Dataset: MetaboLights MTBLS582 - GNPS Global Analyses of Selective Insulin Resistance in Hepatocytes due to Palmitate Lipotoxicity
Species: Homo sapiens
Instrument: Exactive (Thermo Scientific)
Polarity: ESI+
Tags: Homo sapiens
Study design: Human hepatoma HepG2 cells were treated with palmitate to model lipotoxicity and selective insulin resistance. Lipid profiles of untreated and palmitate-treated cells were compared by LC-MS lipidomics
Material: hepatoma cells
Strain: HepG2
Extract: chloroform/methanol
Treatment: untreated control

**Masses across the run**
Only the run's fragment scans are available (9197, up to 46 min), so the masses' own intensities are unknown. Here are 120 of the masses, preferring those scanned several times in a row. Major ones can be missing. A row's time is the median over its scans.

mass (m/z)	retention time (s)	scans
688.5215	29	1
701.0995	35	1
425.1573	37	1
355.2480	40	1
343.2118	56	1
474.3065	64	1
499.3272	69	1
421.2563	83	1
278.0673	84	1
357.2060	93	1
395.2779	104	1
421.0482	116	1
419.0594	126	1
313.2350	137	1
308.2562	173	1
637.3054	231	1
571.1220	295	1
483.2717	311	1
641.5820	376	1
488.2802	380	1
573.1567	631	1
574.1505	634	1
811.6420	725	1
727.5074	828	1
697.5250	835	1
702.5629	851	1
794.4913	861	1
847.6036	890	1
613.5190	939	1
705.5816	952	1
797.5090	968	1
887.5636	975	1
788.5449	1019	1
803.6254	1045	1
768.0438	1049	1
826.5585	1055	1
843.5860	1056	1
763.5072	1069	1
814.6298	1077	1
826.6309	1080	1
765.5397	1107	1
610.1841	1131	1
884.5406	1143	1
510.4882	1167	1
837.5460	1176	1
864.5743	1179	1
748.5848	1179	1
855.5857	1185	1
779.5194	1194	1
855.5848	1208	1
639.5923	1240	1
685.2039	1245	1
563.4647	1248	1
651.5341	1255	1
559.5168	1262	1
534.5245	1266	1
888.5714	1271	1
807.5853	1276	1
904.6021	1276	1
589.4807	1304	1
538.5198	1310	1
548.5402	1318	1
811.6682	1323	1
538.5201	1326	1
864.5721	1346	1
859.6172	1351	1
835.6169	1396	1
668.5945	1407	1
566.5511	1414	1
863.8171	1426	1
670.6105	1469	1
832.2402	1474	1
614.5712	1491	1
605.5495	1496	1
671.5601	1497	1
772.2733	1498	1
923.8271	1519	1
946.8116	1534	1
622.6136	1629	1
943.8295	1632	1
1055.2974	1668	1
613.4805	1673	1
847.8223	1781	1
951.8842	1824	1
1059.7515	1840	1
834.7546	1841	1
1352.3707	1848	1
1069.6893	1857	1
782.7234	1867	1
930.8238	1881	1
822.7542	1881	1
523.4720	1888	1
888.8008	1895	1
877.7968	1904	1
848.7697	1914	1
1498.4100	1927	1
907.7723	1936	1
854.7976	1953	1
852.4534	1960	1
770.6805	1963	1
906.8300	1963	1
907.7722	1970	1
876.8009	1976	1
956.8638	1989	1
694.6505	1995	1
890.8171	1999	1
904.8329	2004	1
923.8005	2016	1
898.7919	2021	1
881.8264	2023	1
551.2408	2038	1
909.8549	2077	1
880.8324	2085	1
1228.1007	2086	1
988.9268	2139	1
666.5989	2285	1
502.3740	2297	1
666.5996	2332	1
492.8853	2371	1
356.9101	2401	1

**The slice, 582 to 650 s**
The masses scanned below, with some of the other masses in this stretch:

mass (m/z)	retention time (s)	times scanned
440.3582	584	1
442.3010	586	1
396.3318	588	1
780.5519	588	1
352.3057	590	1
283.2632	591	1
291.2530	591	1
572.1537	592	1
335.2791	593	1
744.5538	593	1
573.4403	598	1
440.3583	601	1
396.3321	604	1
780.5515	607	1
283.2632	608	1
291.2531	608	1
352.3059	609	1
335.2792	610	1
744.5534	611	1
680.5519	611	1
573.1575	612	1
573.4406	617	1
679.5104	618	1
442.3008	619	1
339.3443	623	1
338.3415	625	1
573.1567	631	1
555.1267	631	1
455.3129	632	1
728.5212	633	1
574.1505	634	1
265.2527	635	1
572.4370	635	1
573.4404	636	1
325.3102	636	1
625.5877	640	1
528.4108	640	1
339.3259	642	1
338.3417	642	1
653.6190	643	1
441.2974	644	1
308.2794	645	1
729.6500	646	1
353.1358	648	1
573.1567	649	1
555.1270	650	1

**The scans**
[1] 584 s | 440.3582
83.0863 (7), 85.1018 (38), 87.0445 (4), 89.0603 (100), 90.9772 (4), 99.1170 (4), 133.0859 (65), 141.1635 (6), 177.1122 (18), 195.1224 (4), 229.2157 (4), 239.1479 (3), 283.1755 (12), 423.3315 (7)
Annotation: Ion C22H50NO7+, likely [M+NH4]+ of C22H46O7; structure open. (p = 0.99). Likely class: Organooxygen compounds.
Structure candidates for C22H46O7 [M+NH4]+, most likely first:
CCCCCCCCCCOCCOCCOCCOCCOCCOCCO (0.45)
CC(C)CCCCCCCOCCOCCOCCOCCOCCOCCO (0.06)
not listed (0.49)
Peak formulas, by exact mass:
283.1755 C12H27O7+
177.1122 C8H17O4+
141.1635 C10H21+
133.0859 C6H13O3+
89.0603 C4H9O2+
87.0445 C4H7O2+
85.1018 C6H13+
83.0863 C6H11+

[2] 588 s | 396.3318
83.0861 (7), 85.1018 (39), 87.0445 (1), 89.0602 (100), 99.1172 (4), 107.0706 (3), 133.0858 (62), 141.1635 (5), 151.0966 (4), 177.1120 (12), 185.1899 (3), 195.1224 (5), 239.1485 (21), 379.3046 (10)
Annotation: Ion C20H46NO6+, likely [M+NH4]+ of C20H42O6; structure open. (p = 0.97). Likely class: Organooxygen compounds.
Structure candidates for C20H42O6 [M+NH4]+, most likely first:
2-[2-[2-[2-(2-decoxyethoxy)ethoxy]ethoxy]ethoxy]ethanol, CCCCCCCCCCOCCOCCOCCOCCOCCO (0.52)
CCCCC(C)CCCCOCCOCCOCCOCCOCCO (0.06)
CCCCCCC(C)CCOCCOCCOCCOCCOCCO (0.05)
CC(C)CCCCCCCOCCOCCOCCOCCOCCO (0.04)
CCCCCC(C)CCCOCCOCCOCCOCCOCCO (0.04)
not listed (0.29)
Peak formulas, by exact mass:
177.1120 C8H17O4+
151.0966 C6H15O4+
141.1635 C10H21+
133.0858 C6H13O3+
99.1172 C7H15+
89.0602 C4H9O2+
85.1018 C6H13+
83.0861 C6H11+

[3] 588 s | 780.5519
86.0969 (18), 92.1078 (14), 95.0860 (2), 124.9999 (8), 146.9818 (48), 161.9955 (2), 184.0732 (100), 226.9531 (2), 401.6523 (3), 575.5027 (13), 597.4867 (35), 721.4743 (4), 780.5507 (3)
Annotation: The ion is C42H80NNaO8P+. (p = 0.99). Likely class: Glycerophospholipids.
Peak formulas, by exact mass:
780.5507 C42H80NNaO8P+ precursor
575.5027 C35H68NaO4+
146.9818 C2H5NaO4P+
86.0969 C5H12N+

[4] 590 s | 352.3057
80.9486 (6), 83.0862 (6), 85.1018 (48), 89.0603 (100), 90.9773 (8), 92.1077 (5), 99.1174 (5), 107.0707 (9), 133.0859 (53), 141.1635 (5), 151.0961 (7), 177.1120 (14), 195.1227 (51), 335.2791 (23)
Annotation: Ion C18H42NO5+, likely [M+NH4]+ of C18H38O5; structure open. (p = 0.99). Likely class: Organooxygen compounds.
Structure candidates for C18H38O5 [M+NH4]+, most likely first:
2-[2-[2-(2-decoxyethoxy)ethoxy]ethoxy]ethanol, CCCCCCCCCCOCCOCCOCCOCCO (0.20)
2-[2-[2-[2-(8-methylnonoxy)ethoxy]ethoxy]ethoxy]ethanol, CC(C)CCCCCCCOCCOCCOCCOCCO (0.05)
not listed (0.75)
Peak formulas, by exact mass:
195.1227 C8H19O5+
151.0961 C6H15O4+
141.1635 C10H21+
107.0707 C4H11O3+
99.1174 C7H15+
85.1018 C6H13+
83.0862 C6H11+

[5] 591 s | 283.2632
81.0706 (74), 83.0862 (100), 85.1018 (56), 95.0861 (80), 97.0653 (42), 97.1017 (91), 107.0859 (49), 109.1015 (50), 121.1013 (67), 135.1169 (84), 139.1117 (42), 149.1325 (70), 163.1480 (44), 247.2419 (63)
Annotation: The ion is C18H35O2+. (p = 1.00).
Peak formulas, by exact mass:
149.1325 C11H17+
139.1117 C9H15O+
135.1169 C10H15+
121.1013 C9H13+
109.1015 C8H13+
107.0859 C8H11+
97.1017 C7H13+
97.0653 C6H9O+
95.0861 C7H11+
85.1018 C6H13+
83.0862 C6H11+
81.0706 C6H9+

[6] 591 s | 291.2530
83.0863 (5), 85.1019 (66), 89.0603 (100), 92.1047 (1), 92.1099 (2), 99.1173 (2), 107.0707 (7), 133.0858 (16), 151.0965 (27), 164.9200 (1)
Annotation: Ion C16H35O4+, likely [M+H]+ of C16H34O4; structure open. (p = 1.00). Likely class: Organooxygen compounds.
Peak formulas, by exact mass:
151.0965 C6H15O4+
107.0707 C4H11O3+
85.1019 C6H13+
83.0863 C6H11+

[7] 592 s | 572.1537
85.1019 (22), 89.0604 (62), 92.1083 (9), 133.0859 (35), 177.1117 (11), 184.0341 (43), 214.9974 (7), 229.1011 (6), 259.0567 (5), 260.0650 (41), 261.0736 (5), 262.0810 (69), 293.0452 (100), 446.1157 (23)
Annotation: Ion C24H23FN7O9+; neutral C24H22FN7O9, RDBE 17; structure open.
Peak formulas, by exact mass:
446.1157 C22H15FN6O4+•
293.0452 C17H9O5+
229.1011 C18H13+
133.0859 C6H13O3+
89.0604 C4H9O2+
85.1019 C6H13+

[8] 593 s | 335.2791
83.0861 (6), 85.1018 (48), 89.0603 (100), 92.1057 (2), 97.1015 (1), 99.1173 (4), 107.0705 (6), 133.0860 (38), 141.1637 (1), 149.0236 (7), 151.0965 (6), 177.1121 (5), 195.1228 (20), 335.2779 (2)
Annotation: The ion is C18H39O5+. (p = 1.00). Likely class: Organooxygen compounds.
Peak formulas, by exact mass:
335.2779 C18H39O5+ precursor
195.1228 C8H19O5+
151.0965 C6H15O4+
107.0705 C4H11O3+
99.1173 C7H15+
85.1018 C6H13+
83.0861 C6H11+

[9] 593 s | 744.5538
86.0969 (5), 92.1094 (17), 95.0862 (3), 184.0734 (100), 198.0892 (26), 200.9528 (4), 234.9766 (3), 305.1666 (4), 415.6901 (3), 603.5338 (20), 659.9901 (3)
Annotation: The ion is C41H79NO8P+. (p = 0.97).
Peak formulas, by exact mass:
198.0892 C6H17NO4P+
184.0734 C5H15NO4P+
86.0969 C5H12N+

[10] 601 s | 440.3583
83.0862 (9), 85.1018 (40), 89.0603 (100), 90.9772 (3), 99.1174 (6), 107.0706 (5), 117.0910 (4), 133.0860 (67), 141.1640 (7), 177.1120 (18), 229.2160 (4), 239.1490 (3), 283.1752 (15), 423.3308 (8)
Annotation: Ion C22H50NO7+, likely [M+NH4]+ of C22H46O7; structure open. (p = 0.99). Likely class: Organooxygen compounds.
Structure candidates for C22H46O7 [M+NH4]+, most likely first:
CCCCCCCCCCOCCOCCOCCOCCOCCOCCO (0.45)
CC(C)CCCCCCCOCCOCCOCCOCCOCCOCCO (0.06)
not listed (0.49)
Peak formulas, by exact mass:
177.1120 C8H17O4+
141.1640 C10H21+
133.0860 C6H13O3+
117.0910 C6H13O2+
107.0706 C4H11O3+
99.1174 C7H15+
89.0603 C4H9O2+
85.1018 C6H13+
83.0862 C6H11+

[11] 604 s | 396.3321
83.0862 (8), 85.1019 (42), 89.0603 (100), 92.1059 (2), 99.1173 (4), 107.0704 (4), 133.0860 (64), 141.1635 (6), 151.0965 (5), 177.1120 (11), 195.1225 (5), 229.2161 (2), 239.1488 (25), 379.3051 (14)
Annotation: Ion C20H46NO6+, likely [M+NH4]+ of C20H42O6; structure open. (p = 0.97). Likely class: Organooxygen compounds.
Structure candidates for C20H42O6 [M+NH4]+, most likely first:
2-[2-[2-[2-(2-decoxyethoxy)ethoxy]ethoxy]ethoxy]ethanol, CCCCCCCCCCOCCOCCOCCOCCOCCO (0.52)
CCCCC(C)CCCCOCCOCCOCCOCCOCCO (0.06)
CCCCCCC(C)CCOCCOCCOCCOCCOCCO (0.05)
CC(C)CCCCCCCOCCOCCOCCOCCOCCO (0.04)
CCCCCC(C)CCCOCCOCCOCCOCCOCCO (0.04)
not listed (0.29)
Peak formulas, by exact mass:
239.1488 C10H23O6+
195.1225 C8H19O5+
177.1120 C8H17O4+
151.0965 C6H15O4+
141.1635 C10H21+
133.0860 C6H13O3+
99.1173 C7H15+
89.0603 C4H9O2+
85.1019 C6H13+
83.0862 C6H11+

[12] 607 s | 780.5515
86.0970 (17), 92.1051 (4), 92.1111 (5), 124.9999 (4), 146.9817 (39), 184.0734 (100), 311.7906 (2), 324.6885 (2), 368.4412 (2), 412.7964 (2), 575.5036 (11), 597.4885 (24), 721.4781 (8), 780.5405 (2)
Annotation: The ion is C42H80NNaO8P+. (p = 0.99). Likely class: Glycerophospholipids.
Peak formulas, by exact mass:
146.9817 C2H5NaO4P+
86.0970 C5H12N+

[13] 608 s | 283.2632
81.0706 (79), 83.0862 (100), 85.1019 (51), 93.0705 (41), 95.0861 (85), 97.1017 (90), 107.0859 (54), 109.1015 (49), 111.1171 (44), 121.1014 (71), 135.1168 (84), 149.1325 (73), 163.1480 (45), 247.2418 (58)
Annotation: The ion is C18H35O2+. (p = 1.00).
Peak formulas, by exact mass:
149.1325 C11H17+
135.1168 C10H15+
121.1014 C9H13+
111.1171 C8H15+
109.1015 C8H13+
107.0859 C8H11+
97.1017 C7H13+
95.0861 C7H11+
93.0705 C7H9+
85.1019 C6H13+
83.0862 C6H11+
81.0706 C6H9+

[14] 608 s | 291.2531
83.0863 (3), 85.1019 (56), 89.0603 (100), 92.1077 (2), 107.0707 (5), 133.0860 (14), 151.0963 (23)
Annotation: Ion C16H35O4+, likely [M+H]+ of C16H34O4; structure open. (p = 1.00). Likely class: Organooxygen compounds.
Peak formulas, by exact mass:
151.0963 C6H15O4+
107.0707 C4H11O3+
85.1019 C6H13+

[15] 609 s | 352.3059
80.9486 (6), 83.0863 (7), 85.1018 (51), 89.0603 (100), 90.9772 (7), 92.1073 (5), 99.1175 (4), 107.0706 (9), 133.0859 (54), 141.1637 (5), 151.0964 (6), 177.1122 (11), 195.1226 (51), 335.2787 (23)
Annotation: Ion C18H42NO5+, likely [M+NH4]+ of C18H38O5; structure open. (p = 0.98). Likely class: Organooxygen compounds.
Structure candidates for C18H38O5 [M+NH4]+, most likely first:
2-[2-[2-(2-decoxyethoxy)ethoxy]ethoxy]ethanol, CCCCCCCCCCOCCOCCOCCOCCO (0.20)
2-[2-[2-[2-(8-methylnonoxy)ethoxy]ethoxy]ethoxy]ethanol, CC(C)CCCCCCCOCCOCCOCCOCCO (0.05)
not listed (0.75)
Peak formulas, by exact mass:
195.1226 C8H19O5+
151.0964 C6H15O4+
141.1637 C10H21+
107.0706 C4H11O3+
99.1175 C7H15+
85.1018 C6H13+
83.0863 C6H11+

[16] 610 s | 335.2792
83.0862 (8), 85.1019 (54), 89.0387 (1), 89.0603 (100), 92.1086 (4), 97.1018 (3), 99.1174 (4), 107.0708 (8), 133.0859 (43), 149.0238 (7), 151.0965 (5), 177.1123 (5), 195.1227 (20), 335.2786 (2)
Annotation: The ion is C18H39O5+. (p = 1.00). Likely class: Organooxygen compounds.
Peak formulas, by exact mass:
335.2786 C18H39O5+ precursor
195.1227 C8H19O5+
151.0965 C6H15O4+
107.0708 C4H11O3+
85.1019 C6H13+
83.0862 C6H11+

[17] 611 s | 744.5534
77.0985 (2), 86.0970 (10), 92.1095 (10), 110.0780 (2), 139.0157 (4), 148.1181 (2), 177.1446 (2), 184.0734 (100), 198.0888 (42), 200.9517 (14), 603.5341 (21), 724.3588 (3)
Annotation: The ion is C41H79NO8P+. (p = 0.97).
Peak formulas, by exact mass:
198.0888 C6H17NO4P+
184.0734 C5H15NO4P+
86.0970 C5H12N+

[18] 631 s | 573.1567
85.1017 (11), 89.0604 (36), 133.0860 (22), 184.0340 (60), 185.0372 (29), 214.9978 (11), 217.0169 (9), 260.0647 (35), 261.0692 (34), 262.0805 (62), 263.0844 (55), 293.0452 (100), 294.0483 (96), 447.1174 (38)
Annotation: Fragments with one fitting formula: 133.0860 C6H13O3+, 89.0604 C4H9O2+, 85.1017 C6H13+. Often a marker: 133.0860 (polyethylene glycol unit), 89.0604 (polyethylene glycol unit); isomers are possible.

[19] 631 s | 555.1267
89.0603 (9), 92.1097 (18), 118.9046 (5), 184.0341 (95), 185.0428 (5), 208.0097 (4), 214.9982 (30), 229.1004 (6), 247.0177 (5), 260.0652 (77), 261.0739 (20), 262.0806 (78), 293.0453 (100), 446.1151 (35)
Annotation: Tentative composition C36H27S3+.

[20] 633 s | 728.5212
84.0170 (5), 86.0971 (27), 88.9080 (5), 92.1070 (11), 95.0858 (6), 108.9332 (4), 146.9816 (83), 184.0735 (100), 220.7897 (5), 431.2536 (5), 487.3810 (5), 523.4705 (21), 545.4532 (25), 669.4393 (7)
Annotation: Tentative composition C38H76NNaO8P+. (p = 0.87). Likely class: Glycerophospholipids.
Peak formulas, by exact mass:
523.4705 C31H64NaO4+
431.2536 C20H41NaO6P+
146.9816 C2H5NaO4P+
95.0858 C7H11+
86.0971 C5H12N+

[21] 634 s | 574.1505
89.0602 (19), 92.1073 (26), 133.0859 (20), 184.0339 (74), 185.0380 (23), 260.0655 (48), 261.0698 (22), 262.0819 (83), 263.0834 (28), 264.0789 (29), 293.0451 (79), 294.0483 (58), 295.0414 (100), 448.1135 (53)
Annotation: Fragments with one fitting formula: 89.0602 C4H9O2+. Often a marker: 89.0602 (polyethylene glycol unit); isomers are possible.

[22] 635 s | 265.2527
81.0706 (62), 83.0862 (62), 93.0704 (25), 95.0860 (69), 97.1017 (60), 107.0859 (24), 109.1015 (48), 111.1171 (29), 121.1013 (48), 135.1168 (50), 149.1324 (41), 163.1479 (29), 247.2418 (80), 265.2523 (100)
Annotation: The ion is C18H33O+. (p = 1.00). Likely class: Fatty Acyls.
Peak formulas, by exact mass:
265.2523 C18H33O+ precursor
163.1479 C12H19+
149.1324 C11H17+
135.1168 C10H15+
121.1013 C9H13+
111.1171 C8H15+
109.1015 C8H13+
107.0859 C8H11+
97.1017 C7H13+
95.0860 C7H11+
93.0704 C7H9+
83.0862 C6H11+
81.0706 C6H9+

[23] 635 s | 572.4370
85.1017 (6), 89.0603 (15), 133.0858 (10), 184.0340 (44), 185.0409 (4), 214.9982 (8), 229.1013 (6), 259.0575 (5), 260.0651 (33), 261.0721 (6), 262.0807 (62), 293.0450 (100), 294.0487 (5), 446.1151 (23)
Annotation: The ion is C28H62NO10+. Much of the strong signal is not assigned to this ion.

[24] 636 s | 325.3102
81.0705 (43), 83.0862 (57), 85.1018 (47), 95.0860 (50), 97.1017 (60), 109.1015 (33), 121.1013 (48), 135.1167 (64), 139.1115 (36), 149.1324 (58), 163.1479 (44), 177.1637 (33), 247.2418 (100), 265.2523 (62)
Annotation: The ion is C21H41O2+. (p = 1.00). Likely class: Fatty Acyls.
Peak formulas, by exact mass:
177.1637 C13H21+
163.1479 C12H19+
149.1324 C11H17+
139.1115 C9H15O+
135.1167 C10H15+
121.1013 C9H13+
109.1015 C8H13+
97.1017 C7H13+
95.0860 C7H11+
85.1018 C6H13+
83.0862 C6H11+
81.0705 C6H9+

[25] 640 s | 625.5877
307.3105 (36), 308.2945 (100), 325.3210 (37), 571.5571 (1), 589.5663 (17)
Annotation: The ion is C38H77N2O4+.

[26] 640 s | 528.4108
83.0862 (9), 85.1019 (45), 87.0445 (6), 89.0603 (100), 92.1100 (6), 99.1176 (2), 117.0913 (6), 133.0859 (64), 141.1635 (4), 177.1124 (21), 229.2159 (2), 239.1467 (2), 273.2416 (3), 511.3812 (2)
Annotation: [M+NH4]+ of C26H54O9; a weak lead is CCCCCCCCCCOCCOCCOCCOCCOCCOCCOCCOCCO or something close to it. (p = 0.52). Likely class: Organooxygen compounds.
Structure candidates for C26H54O9 [M+NH4]+, most likely first:
CCCCCCCCCCOCCOCCOCCOCCOCCOCCOCCOCCO (0.47)
CC(C)CCCCCCCOCCOCCOCCOCCOCCOCCOCCOCCO (0.08)
CCCCCC(CCC)COCCOCCOCCOCCOCCOCCOCCOCCO (0.04)
not listed (0.41)
Peak formulas, by exact mass:
177.1124 C8H17O4+
133.0859 C6H13O3+
117.0913 C6H13O2+
89.0603 C4H9O2+
87.0445 C4H7O2+
85.1019 C6H13+
83.0862 C6H11+

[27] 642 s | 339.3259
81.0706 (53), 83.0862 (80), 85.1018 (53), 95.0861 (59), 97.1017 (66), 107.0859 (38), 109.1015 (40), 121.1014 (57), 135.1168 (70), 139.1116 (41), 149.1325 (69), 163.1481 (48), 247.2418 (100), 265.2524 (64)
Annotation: The ion is C22H43O2+. (p = 1.00). Likely class: Fatty Acyls.
Peak formulas, by exact mass:
163.1481 C12H19+
149.1325 C11H17+
139.1116 C9H15O+
135.1168 C10H15+
121.1014 C9H13+
109.1015 C8H13+
107.0859 C8H11+
97.1017 C7H13+
95.0861 C7H11+
85.1018 C6H13+
83.0862 C6H11+
81.0706 C6H9+

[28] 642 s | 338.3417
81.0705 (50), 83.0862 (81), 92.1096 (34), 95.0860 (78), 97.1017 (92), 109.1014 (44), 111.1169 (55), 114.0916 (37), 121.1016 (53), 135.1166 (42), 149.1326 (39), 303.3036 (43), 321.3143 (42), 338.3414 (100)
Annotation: Tentatively the lipid FA 22:1 amide (C22H43NO, [M+H]+). (p = 0.56).
Peak formulas, by exact mass:
338.3414 C22H44NO+ precursor
149.1326 C11H17+
135.1166 C10H15+
121.1016 C9H13+
114.0916 C6H12NO+
111.1169 C8H15+
109.1014 C8H13+
97.1017 C7H13+
95.0860 C7H11+
83.0862 C6H11+
81.0705 C6H9+

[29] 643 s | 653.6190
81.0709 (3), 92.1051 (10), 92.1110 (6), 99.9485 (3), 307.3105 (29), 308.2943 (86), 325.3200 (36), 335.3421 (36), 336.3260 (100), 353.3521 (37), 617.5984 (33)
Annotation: Ion C40H81N2O4+, likely [M+H]+ of C40H80N2O4; structure open.

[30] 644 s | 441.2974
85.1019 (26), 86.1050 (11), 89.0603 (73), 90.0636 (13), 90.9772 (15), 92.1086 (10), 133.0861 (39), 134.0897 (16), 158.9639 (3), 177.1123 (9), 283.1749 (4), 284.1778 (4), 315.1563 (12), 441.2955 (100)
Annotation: Fragments with one fitting formula: 133.0861 C6H13O3+, 89.0603 C4H9O2+, 85.1019 C6H13+. Often a marker: 133.0861 (polyethylene glycol unit), 89.0603 (polyethylene glycol unit); isomers are possible. Formula candidates: C21H46O7P+ 0.41.

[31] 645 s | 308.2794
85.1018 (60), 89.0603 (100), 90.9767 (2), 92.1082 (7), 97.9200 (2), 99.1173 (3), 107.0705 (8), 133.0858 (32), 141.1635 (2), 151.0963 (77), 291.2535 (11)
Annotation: [M+NH4]+ of C16H34O4; a weak lead is 2-[2-(2-decoxyethoxy)ethoxy]ethanol, CCCCCCCCCCOCCOCCOCCO or something close to it. (p = 0.52). Likely class: Organooxygen compounds.
Structure candidates for C16H34O4 [M+NH4]+, most likely first:
2-[2-(2-decoxyethoxy)ethoxy]ethanol, CCCCCCCCCCOCCOCCOCCO (0.44)
2-[2-[2-(8-methylnonoxy)ethoxy]ethoxy]ethanol, CC(C)CCCCCCCOCCOCCOCCO (0.11)
not listed (0.45)
Peak formulas, by exact mass:
291.2535 C16H35O4+
151.0963 C6H15O4+
107.0705 C4H11O3+
85.1018 C6H13+

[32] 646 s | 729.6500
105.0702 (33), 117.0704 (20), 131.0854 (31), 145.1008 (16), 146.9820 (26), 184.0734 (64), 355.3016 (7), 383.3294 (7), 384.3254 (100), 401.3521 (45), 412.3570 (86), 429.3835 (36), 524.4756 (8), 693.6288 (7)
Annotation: Fragments with one fitting formula: 117.0704 C9H9+, 105.0702 C8H9+.

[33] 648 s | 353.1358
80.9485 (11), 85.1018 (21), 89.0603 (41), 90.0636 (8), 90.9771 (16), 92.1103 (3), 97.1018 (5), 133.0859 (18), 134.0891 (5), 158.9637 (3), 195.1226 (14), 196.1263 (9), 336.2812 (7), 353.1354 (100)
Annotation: Fragments with one fitting formula: 133.0859 C6H13O3+, 97.1018 C7H13+, 89.0603 C4H9O2+, 85.1018 C6H13+. Often a marker: 133.0859 (polyethylene glycol unit), 89.0603 (polyethylene glycol unit); isomers are possible.

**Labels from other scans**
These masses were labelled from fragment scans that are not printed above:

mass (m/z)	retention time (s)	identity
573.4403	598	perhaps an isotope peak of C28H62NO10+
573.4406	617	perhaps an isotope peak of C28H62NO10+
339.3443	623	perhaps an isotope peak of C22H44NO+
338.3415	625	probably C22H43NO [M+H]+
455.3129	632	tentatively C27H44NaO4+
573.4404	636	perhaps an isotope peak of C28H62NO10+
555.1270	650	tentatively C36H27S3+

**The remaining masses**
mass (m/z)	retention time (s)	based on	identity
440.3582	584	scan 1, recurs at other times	probably C22H46O7 [M+NH4]+ (perhaps background, or a peak's tail)
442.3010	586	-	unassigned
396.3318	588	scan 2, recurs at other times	probably C20H42O6 [M+NH4]+ (perhaps background, or a peak's tail)
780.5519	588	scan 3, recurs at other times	C42H80NNaO8P+ (perhaps background, or a peak's tail)
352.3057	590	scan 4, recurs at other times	probably C18H38O5 [M+NH4]+ (perhaps background, or a peak's tail)
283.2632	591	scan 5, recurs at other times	C18H35O2+ (perhaps background, or a peak's tail)
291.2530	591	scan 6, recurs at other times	probably C16H34O4 [M+H]+ (perhaps background, or a peak's tail)
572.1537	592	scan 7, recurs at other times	C24H23FN7O9+ (perhaps background, or a peak's tail)
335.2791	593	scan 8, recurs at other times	C18H39O5+ (perhaps background, or a peak's tail)
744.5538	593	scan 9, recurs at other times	C41H79NO8P+ (perhaps background, or a peak's tail)
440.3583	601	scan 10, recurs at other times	probably C22H46O7 [M+NH4]+ (perhaps background, or a peak's tail)
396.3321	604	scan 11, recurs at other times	probably C20H42O6 [M+NH4]+ (perhaps background, or a peak's tail)
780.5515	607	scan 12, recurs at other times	C42H80NNaO8P+ (perhaps background, or a peak's tail)
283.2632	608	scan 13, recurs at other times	C18H35O2+ (perhaps background, or a peak's tail)
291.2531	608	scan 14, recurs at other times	probably C16H34O4 [M+H]+ (perhaps background, or a peak's tail)
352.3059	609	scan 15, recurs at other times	probably C18H38O5 [M+NH4]+ (perhaps background, or a peak's tail)
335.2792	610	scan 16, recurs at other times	C18H39O5+ (perhaps background, or a peak's tail)
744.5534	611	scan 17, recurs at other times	C41H79NO8P+ (perhaps background, or a peak's tail)
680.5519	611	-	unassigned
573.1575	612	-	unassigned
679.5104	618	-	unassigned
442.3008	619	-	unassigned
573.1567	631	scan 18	unassigned
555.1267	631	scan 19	tentatively C36H27S3+
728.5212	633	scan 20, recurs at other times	tentatively C38H76NNaO8P+ (perhaps background, or a peak's tail)
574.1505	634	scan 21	unassigned
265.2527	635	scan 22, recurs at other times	C18H33O+ (perhaps background, or a peak's tail)
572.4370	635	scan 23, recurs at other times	probably C28H62NO10+ (the spectrum may be mixed) (perhaps background, or a peak's tail)
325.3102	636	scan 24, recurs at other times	C21H41O2+ (perhaps background, or a peak's tail)
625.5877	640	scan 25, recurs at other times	probably C38H77N2O4+ (perhaps background, or a peak's tail)
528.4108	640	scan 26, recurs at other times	tentatively CCCCCCCCCCOCCOCCOCCOCCOCCOCCOCCOCCO or an isomer, C26H54O9 [M+NH4]+, usually a lab contaminant (perhaps background, or a peak's tail)
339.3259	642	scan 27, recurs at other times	C22H43O2+ (perhaps background, or a peak's tail)
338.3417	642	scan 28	tentatively FA 22:1 amide, C22H43NO [M+H]+, usually a lab contaminant
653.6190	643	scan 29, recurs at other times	probably C40H80N2O4 [M+H]+ (perhaps background, or a peak's tail)
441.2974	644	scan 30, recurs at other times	unassigned (perhaps background, or a peak's tail)
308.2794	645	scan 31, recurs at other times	tentatively 2-[2-(2-decoxyethoxy)ethoxy]ethanol or an isomer, C16H34O4 [M+NH4]+, usually a lab contaminant (perhaps background, or a peak's tail)
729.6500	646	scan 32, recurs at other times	unassigned (perhaps background, or a peak's tail)
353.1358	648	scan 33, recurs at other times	unassigned (perhaps background, or a peak's tail)
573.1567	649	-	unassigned